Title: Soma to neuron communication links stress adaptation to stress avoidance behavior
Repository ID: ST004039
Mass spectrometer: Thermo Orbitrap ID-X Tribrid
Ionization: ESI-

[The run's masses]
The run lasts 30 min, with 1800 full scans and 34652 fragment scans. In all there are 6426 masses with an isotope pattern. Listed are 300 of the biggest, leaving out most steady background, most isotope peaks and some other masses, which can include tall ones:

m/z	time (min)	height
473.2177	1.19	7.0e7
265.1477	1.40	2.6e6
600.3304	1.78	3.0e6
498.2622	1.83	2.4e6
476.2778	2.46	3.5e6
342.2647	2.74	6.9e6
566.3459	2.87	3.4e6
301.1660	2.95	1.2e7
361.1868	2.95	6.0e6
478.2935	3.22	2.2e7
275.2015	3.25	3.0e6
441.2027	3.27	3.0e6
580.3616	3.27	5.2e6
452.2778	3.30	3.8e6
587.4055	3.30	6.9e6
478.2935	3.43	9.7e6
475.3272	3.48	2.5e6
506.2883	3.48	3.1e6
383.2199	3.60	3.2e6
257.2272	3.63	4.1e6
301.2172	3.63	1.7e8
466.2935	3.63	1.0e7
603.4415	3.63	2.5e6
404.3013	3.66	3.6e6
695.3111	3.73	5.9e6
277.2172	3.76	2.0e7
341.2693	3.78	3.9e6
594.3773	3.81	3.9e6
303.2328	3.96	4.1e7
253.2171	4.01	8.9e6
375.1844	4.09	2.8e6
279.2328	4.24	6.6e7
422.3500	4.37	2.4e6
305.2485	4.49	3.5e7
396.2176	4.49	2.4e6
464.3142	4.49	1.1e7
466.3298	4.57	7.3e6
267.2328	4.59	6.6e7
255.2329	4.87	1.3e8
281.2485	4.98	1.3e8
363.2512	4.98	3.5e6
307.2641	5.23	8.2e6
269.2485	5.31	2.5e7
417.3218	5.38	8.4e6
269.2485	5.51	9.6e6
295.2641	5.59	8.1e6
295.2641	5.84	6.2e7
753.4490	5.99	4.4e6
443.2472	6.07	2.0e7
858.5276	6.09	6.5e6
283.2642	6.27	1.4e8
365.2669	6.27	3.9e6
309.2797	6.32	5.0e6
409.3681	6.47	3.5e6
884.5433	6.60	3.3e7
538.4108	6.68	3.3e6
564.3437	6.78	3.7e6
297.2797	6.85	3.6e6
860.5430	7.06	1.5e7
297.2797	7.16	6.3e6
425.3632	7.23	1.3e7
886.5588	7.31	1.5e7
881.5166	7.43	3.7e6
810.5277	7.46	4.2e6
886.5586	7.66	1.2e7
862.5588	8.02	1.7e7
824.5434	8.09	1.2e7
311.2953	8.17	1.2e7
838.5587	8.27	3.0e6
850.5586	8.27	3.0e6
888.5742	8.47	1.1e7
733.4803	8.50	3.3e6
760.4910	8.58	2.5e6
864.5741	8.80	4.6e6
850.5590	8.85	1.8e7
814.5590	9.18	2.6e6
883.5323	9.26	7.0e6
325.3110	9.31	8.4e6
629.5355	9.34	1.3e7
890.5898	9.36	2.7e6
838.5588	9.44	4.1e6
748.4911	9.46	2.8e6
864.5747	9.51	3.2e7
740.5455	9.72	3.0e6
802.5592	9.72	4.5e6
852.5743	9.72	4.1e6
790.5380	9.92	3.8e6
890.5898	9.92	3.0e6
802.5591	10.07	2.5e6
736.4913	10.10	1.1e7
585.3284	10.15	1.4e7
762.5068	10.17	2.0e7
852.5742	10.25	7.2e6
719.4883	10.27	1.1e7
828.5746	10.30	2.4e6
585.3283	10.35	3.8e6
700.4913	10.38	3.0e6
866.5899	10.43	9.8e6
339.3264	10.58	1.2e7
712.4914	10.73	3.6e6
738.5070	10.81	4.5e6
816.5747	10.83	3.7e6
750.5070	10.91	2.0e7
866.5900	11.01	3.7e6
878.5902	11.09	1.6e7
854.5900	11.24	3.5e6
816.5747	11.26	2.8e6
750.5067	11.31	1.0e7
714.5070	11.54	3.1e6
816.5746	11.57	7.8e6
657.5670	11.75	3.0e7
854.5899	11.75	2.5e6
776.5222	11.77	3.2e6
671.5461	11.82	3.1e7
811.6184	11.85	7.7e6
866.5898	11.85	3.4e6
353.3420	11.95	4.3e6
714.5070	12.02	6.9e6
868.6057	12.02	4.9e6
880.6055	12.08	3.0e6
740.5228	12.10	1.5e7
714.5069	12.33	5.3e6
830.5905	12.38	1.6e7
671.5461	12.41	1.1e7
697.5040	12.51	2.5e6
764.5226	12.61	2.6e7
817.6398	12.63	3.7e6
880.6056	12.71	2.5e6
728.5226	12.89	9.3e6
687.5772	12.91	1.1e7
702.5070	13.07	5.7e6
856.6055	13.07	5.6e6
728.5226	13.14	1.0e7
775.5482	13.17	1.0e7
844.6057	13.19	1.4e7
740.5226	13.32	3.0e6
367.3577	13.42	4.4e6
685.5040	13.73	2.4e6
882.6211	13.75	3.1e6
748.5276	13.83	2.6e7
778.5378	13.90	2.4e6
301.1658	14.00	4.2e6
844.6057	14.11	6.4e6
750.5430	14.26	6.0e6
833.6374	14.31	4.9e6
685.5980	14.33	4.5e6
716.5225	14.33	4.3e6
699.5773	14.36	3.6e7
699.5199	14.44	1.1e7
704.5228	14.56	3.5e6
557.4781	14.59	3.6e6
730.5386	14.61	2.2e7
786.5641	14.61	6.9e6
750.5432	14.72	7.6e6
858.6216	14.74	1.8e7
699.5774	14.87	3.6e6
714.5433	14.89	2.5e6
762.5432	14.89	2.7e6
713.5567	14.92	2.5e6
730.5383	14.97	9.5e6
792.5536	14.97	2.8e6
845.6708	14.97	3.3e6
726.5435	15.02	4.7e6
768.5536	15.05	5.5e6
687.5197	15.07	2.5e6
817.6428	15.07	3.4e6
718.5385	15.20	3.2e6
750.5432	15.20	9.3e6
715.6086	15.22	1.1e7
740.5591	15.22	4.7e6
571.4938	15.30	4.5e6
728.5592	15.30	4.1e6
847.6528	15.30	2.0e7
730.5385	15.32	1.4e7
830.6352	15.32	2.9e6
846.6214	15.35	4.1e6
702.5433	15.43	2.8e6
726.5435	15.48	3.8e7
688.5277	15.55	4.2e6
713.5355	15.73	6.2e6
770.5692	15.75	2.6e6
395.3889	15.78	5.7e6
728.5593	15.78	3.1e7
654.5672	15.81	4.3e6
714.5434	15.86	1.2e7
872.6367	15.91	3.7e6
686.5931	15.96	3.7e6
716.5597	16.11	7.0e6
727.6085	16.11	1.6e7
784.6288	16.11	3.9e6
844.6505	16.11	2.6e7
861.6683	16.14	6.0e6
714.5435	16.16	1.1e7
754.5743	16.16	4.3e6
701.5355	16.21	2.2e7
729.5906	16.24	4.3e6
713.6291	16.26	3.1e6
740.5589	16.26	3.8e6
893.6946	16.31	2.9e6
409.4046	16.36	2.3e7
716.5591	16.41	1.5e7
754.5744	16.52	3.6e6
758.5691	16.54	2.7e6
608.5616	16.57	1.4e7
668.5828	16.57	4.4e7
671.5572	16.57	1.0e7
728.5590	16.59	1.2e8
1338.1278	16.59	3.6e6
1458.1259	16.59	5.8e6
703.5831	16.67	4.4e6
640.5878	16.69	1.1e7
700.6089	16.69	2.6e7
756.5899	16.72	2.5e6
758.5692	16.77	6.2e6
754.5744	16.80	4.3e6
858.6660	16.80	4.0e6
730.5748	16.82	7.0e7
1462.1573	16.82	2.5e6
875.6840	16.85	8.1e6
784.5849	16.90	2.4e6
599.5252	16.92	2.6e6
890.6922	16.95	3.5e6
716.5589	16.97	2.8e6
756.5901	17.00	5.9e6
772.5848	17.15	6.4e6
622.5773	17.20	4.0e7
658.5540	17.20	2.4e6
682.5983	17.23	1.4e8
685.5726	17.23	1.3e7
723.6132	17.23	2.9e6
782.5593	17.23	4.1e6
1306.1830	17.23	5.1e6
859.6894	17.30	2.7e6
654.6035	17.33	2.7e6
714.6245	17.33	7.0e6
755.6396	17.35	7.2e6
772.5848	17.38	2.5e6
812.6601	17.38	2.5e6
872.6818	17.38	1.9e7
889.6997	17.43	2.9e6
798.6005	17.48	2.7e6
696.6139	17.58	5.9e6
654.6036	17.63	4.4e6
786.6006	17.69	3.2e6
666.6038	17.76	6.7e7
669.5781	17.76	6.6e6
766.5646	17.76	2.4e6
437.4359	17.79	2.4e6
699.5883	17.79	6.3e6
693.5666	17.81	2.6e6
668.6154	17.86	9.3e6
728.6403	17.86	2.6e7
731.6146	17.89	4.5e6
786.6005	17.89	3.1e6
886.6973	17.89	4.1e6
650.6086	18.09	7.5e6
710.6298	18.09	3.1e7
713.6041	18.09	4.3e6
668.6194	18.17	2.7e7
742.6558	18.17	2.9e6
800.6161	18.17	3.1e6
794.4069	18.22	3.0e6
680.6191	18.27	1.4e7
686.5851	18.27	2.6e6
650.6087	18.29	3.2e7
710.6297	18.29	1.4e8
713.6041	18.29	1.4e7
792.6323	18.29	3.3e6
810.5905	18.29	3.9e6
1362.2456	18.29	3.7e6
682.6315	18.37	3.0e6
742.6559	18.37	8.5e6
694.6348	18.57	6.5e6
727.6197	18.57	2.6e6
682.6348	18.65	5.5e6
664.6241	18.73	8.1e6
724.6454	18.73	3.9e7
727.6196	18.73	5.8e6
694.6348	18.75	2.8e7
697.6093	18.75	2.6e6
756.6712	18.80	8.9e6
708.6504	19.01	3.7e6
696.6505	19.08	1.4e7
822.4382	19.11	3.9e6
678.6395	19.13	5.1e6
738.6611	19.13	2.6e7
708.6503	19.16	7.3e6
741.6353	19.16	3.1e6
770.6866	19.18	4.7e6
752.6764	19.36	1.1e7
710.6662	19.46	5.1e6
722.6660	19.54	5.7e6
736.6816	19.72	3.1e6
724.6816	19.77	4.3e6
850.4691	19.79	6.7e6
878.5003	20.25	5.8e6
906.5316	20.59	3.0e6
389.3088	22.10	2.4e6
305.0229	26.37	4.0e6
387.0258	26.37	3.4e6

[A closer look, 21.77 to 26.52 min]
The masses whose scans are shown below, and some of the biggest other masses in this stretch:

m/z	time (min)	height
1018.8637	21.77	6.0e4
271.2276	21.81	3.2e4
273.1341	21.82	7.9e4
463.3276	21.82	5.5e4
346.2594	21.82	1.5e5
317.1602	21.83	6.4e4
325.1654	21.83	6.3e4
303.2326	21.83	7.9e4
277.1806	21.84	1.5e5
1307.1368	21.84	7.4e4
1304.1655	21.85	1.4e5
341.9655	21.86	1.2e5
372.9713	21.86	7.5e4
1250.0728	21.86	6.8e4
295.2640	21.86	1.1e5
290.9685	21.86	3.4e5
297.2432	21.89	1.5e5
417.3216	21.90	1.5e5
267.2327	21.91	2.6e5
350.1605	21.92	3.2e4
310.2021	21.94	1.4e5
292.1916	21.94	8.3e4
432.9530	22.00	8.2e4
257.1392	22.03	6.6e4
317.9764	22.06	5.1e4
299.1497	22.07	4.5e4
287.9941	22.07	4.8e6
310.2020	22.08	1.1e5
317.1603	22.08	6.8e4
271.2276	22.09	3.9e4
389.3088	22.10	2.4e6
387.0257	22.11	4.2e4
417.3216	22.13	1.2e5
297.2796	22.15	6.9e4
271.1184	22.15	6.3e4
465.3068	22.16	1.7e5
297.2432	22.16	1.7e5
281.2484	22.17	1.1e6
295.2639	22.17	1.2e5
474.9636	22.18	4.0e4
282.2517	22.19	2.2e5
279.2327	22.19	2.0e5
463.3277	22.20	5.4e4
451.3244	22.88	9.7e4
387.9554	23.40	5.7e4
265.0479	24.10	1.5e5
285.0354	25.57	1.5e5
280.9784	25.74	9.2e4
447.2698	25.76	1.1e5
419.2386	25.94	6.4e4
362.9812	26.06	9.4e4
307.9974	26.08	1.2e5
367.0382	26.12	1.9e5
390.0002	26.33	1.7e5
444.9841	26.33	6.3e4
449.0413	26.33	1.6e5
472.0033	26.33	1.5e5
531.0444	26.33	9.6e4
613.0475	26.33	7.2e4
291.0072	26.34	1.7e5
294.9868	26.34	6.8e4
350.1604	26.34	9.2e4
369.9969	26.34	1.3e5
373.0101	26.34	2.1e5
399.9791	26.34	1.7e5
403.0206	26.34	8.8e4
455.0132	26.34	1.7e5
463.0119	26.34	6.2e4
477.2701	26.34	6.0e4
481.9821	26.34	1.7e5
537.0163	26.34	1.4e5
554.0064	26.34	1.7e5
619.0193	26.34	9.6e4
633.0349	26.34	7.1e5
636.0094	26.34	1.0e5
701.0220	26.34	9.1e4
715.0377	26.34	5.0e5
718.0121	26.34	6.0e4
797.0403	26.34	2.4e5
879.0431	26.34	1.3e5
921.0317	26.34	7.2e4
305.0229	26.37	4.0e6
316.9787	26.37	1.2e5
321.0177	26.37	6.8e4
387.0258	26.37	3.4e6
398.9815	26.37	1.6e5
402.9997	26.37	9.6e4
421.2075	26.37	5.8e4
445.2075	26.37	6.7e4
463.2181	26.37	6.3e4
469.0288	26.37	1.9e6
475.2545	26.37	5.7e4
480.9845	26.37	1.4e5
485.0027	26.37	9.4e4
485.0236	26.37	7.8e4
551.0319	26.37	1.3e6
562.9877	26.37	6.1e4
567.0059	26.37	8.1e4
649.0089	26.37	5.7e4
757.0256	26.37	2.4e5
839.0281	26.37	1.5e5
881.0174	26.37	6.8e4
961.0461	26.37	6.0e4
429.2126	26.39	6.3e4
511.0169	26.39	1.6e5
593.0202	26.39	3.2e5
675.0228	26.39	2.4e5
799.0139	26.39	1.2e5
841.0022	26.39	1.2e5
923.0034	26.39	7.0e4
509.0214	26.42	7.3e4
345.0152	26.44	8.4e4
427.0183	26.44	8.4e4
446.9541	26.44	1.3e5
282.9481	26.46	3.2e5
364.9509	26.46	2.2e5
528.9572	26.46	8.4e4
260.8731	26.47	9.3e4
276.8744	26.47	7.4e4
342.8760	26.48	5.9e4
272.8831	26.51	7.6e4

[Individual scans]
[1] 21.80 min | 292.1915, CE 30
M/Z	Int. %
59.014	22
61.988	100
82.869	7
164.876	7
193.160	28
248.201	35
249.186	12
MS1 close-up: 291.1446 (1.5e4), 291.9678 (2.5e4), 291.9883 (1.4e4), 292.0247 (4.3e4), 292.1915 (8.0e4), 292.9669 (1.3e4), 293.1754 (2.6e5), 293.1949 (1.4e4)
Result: Ion formula C17H26NO3-; adduct and structure open. This ion alone may not settle the call. Estimated probability 0.93.
Peaks: 59.014: C2H3O2- | 193.160: C13H21O- (C4H5NO2 lost) | 248.201: C16H26NO- (CO2 lost) | 249.186: C16H25O2- (HNCO lost)

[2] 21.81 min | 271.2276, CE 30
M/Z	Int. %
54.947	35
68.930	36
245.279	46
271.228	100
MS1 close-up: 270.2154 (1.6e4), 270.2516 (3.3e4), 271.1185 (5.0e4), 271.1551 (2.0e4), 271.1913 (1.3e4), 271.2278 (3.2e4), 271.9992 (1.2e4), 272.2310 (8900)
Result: Best ion formula, uncertain: C16H31O3-. This ion alone may not settle the call. The spectrum may be mixed.

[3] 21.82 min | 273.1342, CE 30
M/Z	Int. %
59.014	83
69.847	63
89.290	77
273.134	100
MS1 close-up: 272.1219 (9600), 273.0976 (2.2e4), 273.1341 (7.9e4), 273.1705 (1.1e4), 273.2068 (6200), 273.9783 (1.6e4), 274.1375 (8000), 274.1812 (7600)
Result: Best ion formula, uncertain: C13H21O6-. This scan alone may not settle the call.

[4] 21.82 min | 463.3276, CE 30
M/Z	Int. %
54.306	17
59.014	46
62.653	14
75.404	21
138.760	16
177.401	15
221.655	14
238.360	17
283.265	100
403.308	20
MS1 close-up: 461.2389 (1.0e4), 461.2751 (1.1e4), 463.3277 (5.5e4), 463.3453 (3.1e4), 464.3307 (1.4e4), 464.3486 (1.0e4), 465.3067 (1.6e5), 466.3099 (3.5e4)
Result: Best ion formula, uncertain: C24H47O8-. This ion alone may not settle the call.

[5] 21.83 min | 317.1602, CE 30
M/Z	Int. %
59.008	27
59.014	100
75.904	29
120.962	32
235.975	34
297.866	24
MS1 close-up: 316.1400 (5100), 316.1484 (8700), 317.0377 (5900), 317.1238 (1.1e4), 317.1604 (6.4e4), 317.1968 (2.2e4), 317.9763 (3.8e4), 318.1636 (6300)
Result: Best ion formula, uncertain: C15H25O7-. This scan alone may not settle the call. Much of the strong signal is not assigned to this ion.

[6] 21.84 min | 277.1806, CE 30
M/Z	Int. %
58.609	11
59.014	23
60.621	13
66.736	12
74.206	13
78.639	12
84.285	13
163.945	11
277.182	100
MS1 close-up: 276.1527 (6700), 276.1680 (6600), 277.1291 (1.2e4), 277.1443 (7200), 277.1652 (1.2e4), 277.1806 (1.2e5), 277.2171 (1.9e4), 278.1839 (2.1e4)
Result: Best ion formula, uncertain: C17H25O3-. This scan alone may not settle the call.

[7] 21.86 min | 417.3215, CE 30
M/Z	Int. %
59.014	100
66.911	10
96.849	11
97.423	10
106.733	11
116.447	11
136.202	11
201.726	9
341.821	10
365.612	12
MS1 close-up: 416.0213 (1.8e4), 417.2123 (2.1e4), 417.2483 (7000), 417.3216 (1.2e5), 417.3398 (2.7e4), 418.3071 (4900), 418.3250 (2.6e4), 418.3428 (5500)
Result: Ion formula C23H45O6-; adduct and structure open. Estimated probability 0.98.
Peaks: 59.014: C2H3O2-

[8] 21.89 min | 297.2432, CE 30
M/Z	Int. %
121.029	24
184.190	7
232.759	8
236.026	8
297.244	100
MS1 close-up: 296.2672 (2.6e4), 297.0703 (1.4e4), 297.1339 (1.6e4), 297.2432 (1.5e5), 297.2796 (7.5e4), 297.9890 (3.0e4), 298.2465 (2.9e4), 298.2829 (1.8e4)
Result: Best ion formula, uncertain: C18H33O3-. The spectrum may be mixed.

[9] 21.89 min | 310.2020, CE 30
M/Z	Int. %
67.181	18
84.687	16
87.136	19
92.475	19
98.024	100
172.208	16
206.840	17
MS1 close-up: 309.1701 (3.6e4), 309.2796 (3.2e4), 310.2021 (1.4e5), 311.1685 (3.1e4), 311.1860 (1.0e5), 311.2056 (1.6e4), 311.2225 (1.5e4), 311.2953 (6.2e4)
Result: Best ion formula, uncertain: C17H28NO4-.

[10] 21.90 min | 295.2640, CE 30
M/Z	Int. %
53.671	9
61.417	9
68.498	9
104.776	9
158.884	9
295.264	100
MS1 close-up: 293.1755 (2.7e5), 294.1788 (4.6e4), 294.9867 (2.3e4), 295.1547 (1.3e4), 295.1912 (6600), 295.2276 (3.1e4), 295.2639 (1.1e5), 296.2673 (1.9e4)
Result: Best ion formula, uncertain: C19H35O2-. This scan alone may not settle the call.

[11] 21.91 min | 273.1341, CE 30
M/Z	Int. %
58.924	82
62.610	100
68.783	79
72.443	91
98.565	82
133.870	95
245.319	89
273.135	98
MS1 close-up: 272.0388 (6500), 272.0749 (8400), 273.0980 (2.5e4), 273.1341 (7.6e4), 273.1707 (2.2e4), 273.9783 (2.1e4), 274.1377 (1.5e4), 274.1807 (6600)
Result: Best ion formula, uncertain: C13H21O6-. This scan alone may not settle the call. Much of the strong signal is not assigned to this ion.

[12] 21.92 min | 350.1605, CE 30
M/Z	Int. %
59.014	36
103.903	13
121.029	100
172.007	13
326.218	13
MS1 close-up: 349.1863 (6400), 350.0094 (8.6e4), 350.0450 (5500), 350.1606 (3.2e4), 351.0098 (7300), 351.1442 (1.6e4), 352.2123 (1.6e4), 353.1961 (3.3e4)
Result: Ion formula C18H24NO6-; adduct and structure open. Estimated probability 0.94.
Peaks: 59.014: C2H3O2- | 121.029: C7H5O2-

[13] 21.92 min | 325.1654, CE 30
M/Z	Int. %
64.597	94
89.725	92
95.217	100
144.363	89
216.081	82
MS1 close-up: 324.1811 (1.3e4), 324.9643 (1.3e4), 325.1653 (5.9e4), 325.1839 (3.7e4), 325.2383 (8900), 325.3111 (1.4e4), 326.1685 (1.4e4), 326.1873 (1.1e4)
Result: Best ion formula, uncertain: C17H25O6-. This scan alone may not settle the call. Much of the strong signal is not assigned to this ion. The spectrum may be mixed.

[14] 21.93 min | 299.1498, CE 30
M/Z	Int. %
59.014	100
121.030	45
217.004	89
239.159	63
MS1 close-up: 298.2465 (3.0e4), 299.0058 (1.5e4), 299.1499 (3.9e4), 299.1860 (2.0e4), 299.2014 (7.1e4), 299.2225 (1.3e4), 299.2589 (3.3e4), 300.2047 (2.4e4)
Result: Best ion formula, uncertain: C15H23O6-. This scan alone may not settle the call. The spectrum may be mixed.

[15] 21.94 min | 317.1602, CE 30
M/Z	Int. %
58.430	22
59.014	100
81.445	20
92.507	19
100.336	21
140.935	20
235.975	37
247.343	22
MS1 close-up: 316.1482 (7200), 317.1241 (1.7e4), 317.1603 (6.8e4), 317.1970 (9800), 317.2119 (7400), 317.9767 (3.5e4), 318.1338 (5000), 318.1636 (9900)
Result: Best ion formula, uncertain: C15H25O7-. This scan alone may not settle the call. Much of the strong signal is not assigned to this ion.

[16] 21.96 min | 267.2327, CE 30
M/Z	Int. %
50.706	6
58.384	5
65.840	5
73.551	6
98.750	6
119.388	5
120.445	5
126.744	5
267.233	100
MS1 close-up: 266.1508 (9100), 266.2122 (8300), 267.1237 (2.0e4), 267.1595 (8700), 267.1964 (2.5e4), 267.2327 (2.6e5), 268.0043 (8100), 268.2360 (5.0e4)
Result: Best ion formula, uncertain: C17H31O2-. This scan alone may not settle the call.

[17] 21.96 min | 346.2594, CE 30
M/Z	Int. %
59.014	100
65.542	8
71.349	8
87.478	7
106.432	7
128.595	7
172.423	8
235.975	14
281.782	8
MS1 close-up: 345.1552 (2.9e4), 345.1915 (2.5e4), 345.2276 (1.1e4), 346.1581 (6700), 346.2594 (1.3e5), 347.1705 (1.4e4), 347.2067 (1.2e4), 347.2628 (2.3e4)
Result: Ion formula C18H36NO5-; adduct and structure open. Estimated probability 0.97.
Peaks: 59.014: C2H3O2-

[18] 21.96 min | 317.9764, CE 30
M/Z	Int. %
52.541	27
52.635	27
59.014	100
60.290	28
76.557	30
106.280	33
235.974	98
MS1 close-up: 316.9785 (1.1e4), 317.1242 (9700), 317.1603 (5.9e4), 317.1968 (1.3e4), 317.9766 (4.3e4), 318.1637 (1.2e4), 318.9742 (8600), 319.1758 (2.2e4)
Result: Reads as salt cluster ion (C6H11NO8PNaK-). Estimated probability 0.95.

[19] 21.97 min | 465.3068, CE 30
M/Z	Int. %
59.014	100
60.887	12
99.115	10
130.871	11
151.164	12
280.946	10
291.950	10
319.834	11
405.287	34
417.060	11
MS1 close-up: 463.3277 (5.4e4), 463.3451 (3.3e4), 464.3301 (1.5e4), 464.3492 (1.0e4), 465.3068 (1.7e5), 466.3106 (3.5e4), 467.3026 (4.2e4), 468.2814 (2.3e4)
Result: Neutral losses: C2H4O2 to 405.287. Formula: undetermined. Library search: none.

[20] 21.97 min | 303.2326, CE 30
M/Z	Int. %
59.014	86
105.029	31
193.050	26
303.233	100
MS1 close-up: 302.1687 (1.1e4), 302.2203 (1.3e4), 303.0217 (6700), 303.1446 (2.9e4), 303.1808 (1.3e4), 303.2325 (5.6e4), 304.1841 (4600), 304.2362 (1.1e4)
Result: Best ion formula, uncertain: C20H31O2-. Estimated probability 0.68.
Peaks: 59.014: C2H3O2- | 303.233: C20H31O2- precursor

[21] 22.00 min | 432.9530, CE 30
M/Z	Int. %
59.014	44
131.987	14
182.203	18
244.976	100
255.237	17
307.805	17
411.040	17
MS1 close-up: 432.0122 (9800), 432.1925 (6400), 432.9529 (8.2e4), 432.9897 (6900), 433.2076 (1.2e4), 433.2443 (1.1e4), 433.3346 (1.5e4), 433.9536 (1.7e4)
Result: Likely inorganic or metal-containing ion. This scan alone may not settle the call. Estimated probability 0.78.

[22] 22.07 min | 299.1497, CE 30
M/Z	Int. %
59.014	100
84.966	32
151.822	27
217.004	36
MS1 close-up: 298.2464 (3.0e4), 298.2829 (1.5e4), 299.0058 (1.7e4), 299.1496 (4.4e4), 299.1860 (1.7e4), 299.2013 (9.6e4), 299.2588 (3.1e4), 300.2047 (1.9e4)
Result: Best ion formula, uncertain: C15H23O6-. This scan alone may not settle the call. Estimated probability 0.71. The spectrum may be mixed.
Peaks: 59.014: C2H3O2-

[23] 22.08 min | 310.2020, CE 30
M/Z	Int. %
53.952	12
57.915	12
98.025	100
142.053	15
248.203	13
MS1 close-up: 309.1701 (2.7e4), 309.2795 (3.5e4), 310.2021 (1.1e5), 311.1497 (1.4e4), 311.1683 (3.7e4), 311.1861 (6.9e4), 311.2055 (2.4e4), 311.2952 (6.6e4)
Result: Best ion formula, uncertain: C17H28NO4-. Estimated probability 0.64.
Peaks: 98.025: C4H4NO2-

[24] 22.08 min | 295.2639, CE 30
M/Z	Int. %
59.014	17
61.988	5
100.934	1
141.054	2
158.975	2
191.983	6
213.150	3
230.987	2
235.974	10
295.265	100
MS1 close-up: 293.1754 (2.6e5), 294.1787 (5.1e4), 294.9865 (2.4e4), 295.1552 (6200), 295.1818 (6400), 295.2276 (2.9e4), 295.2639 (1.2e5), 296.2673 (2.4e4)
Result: Ion formula C19H35O2-; adduct and structure open.

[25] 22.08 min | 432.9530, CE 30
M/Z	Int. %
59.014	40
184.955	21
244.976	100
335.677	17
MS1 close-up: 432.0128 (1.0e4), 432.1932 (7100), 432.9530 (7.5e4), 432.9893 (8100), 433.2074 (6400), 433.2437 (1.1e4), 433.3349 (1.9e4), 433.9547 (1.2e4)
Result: Likely inorganic or metal-containing ion. Estimated probability 0.80.

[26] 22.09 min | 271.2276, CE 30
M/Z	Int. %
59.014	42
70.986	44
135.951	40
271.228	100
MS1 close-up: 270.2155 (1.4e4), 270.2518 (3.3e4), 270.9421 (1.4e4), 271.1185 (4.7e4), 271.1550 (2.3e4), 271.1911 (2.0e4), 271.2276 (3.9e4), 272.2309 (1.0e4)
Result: Best ion formula, uncertain: C16H31O3-. This ion alone may not settle the call. The spectrum may be mixed.

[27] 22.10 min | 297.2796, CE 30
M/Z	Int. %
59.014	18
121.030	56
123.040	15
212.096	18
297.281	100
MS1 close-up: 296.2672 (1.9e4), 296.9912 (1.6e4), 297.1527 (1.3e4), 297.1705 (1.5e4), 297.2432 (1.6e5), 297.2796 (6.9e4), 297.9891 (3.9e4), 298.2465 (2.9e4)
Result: Best ion formula, uncertain: C19H37O2-. The spectrum may be mixed.

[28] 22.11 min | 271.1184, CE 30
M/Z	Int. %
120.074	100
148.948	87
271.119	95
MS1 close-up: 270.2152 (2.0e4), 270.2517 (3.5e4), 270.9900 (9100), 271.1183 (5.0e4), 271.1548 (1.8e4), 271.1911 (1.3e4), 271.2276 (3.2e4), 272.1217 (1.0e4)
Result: Best ion formula, uncertain: C13H19O6-. This scan alone may not settle the call. The spectrum may be mixed.

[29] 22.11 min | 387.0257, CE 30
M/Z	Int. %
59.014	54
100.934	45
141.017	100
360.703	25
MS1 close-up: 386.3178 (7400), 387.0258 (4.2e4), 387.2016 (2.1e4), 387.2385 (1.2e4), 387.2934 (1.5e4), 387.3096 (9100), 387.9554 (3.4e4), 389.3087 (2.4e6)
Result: Reads as salt cluster ion (C10H15O10Na4-). This scan alone may not settle the call. Estimated probability 0.82. The spectrum may be mixed.

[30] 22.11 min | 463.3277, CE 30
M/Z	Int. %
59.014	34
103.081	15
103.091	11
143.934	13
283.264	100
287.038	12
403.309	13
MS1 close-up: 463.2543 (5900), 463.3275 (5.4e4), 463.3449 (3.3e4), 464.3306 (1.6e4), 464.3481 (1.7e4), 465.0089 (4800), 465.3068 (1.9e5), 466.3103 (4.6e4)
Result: Best ion formula, uncertain: C24H47O8-. This ion alone may not settle the call. Estimated probability 0.67.
Peaks: 59.014: C2H3O2- | 283.264: C18H35O2-

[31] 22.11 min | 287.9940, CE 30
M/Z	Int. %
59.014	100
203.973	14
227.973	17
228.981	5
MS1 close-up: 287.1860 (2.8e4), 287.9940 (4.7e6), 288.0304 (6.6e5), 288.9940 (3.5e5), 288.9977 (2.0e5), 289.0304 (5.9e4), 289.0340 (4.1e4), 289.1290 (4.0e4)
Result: Neutral losses: C2H4O2 to 227.973. Tentative formulas, best first: C8H8N3O5P2- 0.68. Top candidate: [M-H]- of C8H9N3O5P2. Under C8H8N3O5P2-: peaks explained: 227.973 C6H4N3O3P2-, 203.973 C4H4N3O3P2-, 59.014 C2H3O2-. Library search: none.

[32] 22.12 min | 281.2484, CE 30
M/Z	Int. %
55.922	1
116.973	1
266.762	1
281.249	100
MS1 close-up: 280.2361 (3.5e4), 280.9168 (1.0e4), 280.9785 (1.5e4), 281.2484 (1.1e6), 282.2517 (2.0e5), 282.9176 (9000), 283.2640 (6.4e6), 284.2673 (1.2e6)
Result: Best ion formula, uncertain: C18H33O2-. This scan alone may not settle the call.

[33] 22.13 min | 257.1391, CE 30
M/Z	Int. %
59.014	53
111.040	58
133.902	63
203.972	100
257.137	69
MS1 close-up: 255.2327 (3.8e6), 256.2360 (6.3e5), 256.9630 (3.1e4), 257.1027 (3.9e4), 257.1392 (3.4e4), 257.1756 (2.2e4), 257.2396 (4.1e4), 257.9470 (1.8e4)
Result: Best ion formula, uncertain: C13H21O5-. This ion alone may not settle the call. The spectrum may be mixed.

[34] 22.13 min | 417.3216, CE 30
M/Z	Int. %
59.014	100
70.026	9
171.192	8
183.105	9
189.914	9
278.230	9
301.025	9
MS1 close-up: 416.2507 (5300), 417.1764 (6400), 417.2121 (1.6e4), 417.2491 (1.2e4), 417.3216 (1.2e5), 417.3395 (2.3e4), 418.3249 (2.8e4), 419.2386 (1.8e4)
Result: Best ion formula, uncertain: C23H45O6-. Estimated probability 0.65.
Peaks: 59.014: C2H3O2-

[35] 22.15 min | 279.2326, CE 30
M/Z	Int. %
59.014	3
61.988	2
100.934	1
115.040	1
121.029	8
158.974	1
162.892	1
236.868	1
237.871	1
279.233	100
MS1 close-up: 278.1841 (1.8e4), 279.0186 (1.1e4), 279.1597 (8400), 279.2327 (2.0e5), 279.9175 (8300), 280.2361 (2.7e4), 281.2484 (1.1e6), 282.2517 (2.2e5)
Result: Ion formula C18H31O2-; adduct and structure open.

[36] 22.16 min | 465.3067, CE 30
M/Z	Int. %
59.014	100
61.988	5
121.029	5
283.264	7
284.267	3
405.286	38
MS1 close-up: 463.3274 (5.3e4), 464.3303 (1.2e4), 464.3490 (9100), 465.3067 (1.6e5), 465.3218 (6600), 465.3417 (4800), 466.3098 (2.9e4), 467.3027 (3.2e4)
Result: Neutral losses: C2H4O2 to 405.286. Tentative formulas, best first: C23H45O9- 0.55. Under C23H45O9-: fragment formulas: 405.286 C21H41O7-, 283.264 C18H35O2-, 121.029 C7H5O2-, 59.014 C2H3O2-. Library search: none.

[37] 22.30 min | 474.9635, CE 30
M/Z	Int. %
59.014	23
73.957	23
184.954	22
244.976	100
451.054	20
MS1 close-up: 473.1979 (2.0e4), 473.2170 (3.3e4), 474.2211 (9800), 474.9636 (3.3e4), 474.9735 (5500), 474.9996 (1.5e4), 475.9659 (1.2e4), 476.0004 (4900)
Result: Likely inorganic or metal-containing ion. Estimated probability 0.65.

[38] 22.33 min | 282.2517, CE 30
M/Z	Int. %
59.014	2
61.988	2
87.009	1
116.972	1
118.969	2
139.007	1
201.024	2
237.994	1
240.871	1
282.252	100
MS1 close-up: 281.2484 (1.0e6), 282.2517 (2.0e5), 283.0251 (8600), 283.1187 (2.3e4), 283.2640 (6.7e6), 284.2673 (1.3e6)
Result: Formula: undetermined. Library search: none.

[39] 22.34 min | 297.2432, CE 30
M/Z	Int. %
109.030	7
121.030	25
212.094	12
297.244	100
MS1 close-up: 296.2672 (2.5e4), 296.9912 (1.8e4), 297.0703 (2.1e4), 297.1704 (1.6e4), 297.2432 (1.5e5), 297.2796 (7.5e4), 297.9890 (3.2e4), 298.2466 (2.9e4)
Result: Best ion formula, uncertain: C18H33O3-. The spectrum may be mixed.

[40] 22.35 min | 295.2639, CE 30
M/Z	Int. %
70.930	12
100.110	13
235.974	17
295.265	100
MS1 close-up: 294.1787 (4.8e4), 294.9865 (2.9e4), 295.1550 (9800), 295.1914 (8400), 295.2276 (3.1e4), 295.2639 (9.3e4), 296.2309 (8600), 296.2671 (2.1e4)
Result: Best ion formula, uncertain: C19H35O2-. This scan alone may not settle the call.

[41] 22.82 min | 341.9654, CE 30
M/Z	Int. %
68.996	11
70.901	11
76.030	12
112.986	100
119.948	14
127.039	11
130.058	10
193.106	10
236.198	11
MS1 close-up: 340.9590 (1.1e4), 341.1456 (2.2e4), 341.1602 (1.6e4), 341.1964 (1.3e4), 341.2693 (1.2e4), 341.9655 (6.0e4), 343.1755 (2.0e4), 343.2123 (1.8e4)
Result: Likely inorganic or metal-containing ion. This scan alone may not settle the call. Estimated probability 0.78.

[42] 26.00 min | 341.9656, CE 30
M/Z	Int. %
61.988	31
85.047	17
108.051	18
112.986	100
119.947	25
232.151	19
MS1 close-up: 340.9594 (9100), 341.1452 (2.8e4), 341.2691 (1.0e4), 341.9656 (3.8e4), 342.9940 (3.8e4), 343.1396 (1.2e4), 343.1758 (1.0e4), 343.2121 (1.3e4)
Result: Likely inorganic or metal-containing ion. This scan alone may not settle the call. Estimated probability 0.78. The spectrum may be mixed.

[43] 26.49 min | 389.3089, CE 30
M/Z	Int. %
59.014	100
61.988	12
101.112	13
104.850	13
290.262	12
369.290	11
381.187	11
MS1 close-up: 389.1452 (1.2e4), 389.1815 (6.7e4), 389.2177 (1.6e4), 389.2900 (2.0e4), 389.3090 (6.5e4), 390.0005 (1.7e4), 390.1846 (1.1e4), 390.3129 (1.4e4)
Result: Tentative formulas, best first: C22H45O3S- 0.21. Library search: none. The spectrum may be mixed.

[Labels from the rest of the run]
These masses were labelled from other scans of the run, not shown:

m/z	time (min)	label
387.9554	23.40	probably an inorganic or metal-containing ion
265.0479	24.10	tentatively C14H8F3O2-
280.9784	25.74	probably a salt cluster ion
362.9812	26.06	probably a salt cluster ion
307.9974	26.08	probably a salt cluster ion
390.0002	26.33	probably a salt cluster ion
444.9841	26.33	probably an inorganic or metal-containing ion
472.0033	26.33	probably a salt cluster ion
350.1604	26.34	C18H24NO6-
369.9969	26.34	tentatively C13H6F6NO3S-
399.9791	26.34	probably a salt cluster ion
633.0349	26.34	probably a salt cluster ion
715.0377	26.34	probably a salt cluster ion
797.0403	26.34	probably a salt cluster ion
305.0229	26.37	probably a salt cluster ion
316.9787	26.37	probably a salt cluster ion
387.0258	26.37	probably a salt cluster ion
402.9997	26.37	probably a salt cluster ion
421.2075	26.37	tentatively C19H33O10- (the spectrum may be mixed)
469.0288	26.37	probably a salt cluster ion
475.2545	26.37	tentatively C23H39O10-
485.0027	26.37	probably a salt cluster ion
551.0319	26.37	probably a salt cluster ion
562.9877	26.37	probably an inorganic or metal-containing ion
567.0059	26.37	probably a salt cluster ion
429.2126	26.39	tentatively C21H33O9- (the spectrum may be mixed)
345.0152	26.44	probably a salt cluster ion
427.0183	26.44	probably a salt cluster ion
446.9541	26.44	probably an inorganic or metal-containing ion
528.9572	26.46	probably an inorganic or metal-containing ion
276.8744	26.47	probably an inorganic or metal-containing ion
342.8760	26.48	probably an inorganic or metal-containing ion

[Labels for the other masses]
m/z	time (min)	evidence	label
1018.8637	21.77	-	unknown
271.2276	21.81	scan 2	tentatively C16H31O3- (the spectrum may be mixed)
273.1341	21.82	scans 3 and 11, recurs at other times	tentatively C13H21O6- (perhaps background, or a peak's tail)
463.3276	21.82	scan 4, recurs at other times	tentatively C24H47O8- (perhaps background, or a peak's tail)
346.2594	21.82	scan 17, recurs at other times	C18H36NO5- (perhaps background, or a peak's tail)
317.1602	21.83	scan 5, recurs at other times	tentatively C15H25O7- (the spectrum may be mixed) (perhaps background, or a peak's tail)
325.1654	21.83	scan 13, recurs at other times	tentatively C17H25O6- (the spectrum may be mixed) (perhaps background, or a peak's tail)
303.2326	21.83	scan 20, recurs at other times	tentatively C20H31O2- (perhaps background, or a peak's tail)
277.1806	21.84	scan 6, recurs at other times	tentatively C17H25O3- (perhaps background, or a peak's tail)
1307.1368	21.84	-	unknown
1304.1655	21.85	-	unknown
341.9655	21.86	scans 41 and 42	probably an inorganic or metal-containing ion
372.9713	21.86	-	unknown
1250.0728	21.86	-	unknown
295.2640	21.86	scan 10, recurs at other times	tentatively C19H35O2- (perhaps background, or a peak's tail)
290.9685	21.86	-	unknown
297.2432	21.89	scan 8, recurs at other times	tentatively C18H33O3- (the spectrum may be mixed) (perhaps background, or a peak's tail)
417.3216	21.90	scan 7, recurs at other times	C23H45O6- (perhaps background, or a peak's tail)
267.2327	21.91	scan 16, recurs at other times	tentatively C17H31O2- (perhaps background, or a peak's tail)
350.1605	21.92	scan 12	C18H24NO6-
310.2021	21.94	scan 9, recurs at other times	tentatively C17H28NO4- (perhaps background, or a peak's tail)
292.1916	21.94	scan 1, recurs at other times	probably C17H26NO3- (perhaps background, or a peak's tail)
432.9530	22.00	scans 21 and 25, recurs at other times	probably an inorganic or metal-containing ion (perhaps background, or a peak's tail)
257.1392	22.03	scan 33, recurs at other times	tentatively C13H21O5- (the spectrum may be mixed) (perhaps background, or a peak's tail)
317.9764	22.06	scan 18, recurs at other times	probably a salt cluster ion (perhaps background, or a peak's tail)
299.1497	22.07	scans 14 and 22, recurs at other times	tentatively C15H23O6- (the spectrum may be mixed) (perhaps background, or a peak's tail)
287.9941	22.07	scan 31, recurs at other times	unknown (perhaps background, or a peak's tail)
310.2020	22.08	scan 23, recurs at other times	tentatively C17H28NO4- (perhaps background, or a peak's tail)
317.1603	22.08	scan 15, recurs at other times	tentatively C15H25O7- (the spectrum may be mixed) (perhaps background, or a peak's tail)
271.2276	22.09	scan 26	tentatively C16H31O3- (the spectrum may be mixed)
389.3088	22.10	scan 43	unknown
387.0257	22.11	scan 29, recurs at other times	probably a salt cluster ion (perhaps background, or a peak's tail)
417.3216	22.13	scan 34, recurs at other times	tentatively C23H45O6- (perhaps background, or a peak's tail)
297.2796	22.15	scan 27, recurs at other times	tentatively C19H37O2- (the spectrum may be mixed) (perhaps background, or a peak's tail)
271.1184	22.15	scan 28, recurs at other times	tentatively C13H19O6- (the spectrum may be mixed) (perhaps background, or a peak's tail)
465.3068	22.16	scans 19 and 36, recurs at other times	unknown (perhaps background, or a peak's tail)
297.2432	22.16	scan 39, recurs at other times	tentatively C18H33O3- (the spectrum may be mixed) (perhaps background, or a peak's tail)
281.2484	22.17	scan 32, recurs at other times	tentatively C18H33O2- (perhaps background, or a peak's tail)
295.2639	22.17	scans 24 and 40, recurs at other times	probably C19H35O2- (perhaps background, or a peak's tail)
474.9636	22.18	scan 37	probably an inorganic or metal-containing ion
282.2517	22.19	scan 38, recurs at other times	unknown (perhaps background, or a peak's tail)
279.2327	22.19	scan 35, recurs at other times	probably C18H31O2- (perhaps background, or a peak's tail)
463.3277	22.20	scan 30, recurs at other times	tentatively C24H47O8- (perhaps background, or a peak's tail)
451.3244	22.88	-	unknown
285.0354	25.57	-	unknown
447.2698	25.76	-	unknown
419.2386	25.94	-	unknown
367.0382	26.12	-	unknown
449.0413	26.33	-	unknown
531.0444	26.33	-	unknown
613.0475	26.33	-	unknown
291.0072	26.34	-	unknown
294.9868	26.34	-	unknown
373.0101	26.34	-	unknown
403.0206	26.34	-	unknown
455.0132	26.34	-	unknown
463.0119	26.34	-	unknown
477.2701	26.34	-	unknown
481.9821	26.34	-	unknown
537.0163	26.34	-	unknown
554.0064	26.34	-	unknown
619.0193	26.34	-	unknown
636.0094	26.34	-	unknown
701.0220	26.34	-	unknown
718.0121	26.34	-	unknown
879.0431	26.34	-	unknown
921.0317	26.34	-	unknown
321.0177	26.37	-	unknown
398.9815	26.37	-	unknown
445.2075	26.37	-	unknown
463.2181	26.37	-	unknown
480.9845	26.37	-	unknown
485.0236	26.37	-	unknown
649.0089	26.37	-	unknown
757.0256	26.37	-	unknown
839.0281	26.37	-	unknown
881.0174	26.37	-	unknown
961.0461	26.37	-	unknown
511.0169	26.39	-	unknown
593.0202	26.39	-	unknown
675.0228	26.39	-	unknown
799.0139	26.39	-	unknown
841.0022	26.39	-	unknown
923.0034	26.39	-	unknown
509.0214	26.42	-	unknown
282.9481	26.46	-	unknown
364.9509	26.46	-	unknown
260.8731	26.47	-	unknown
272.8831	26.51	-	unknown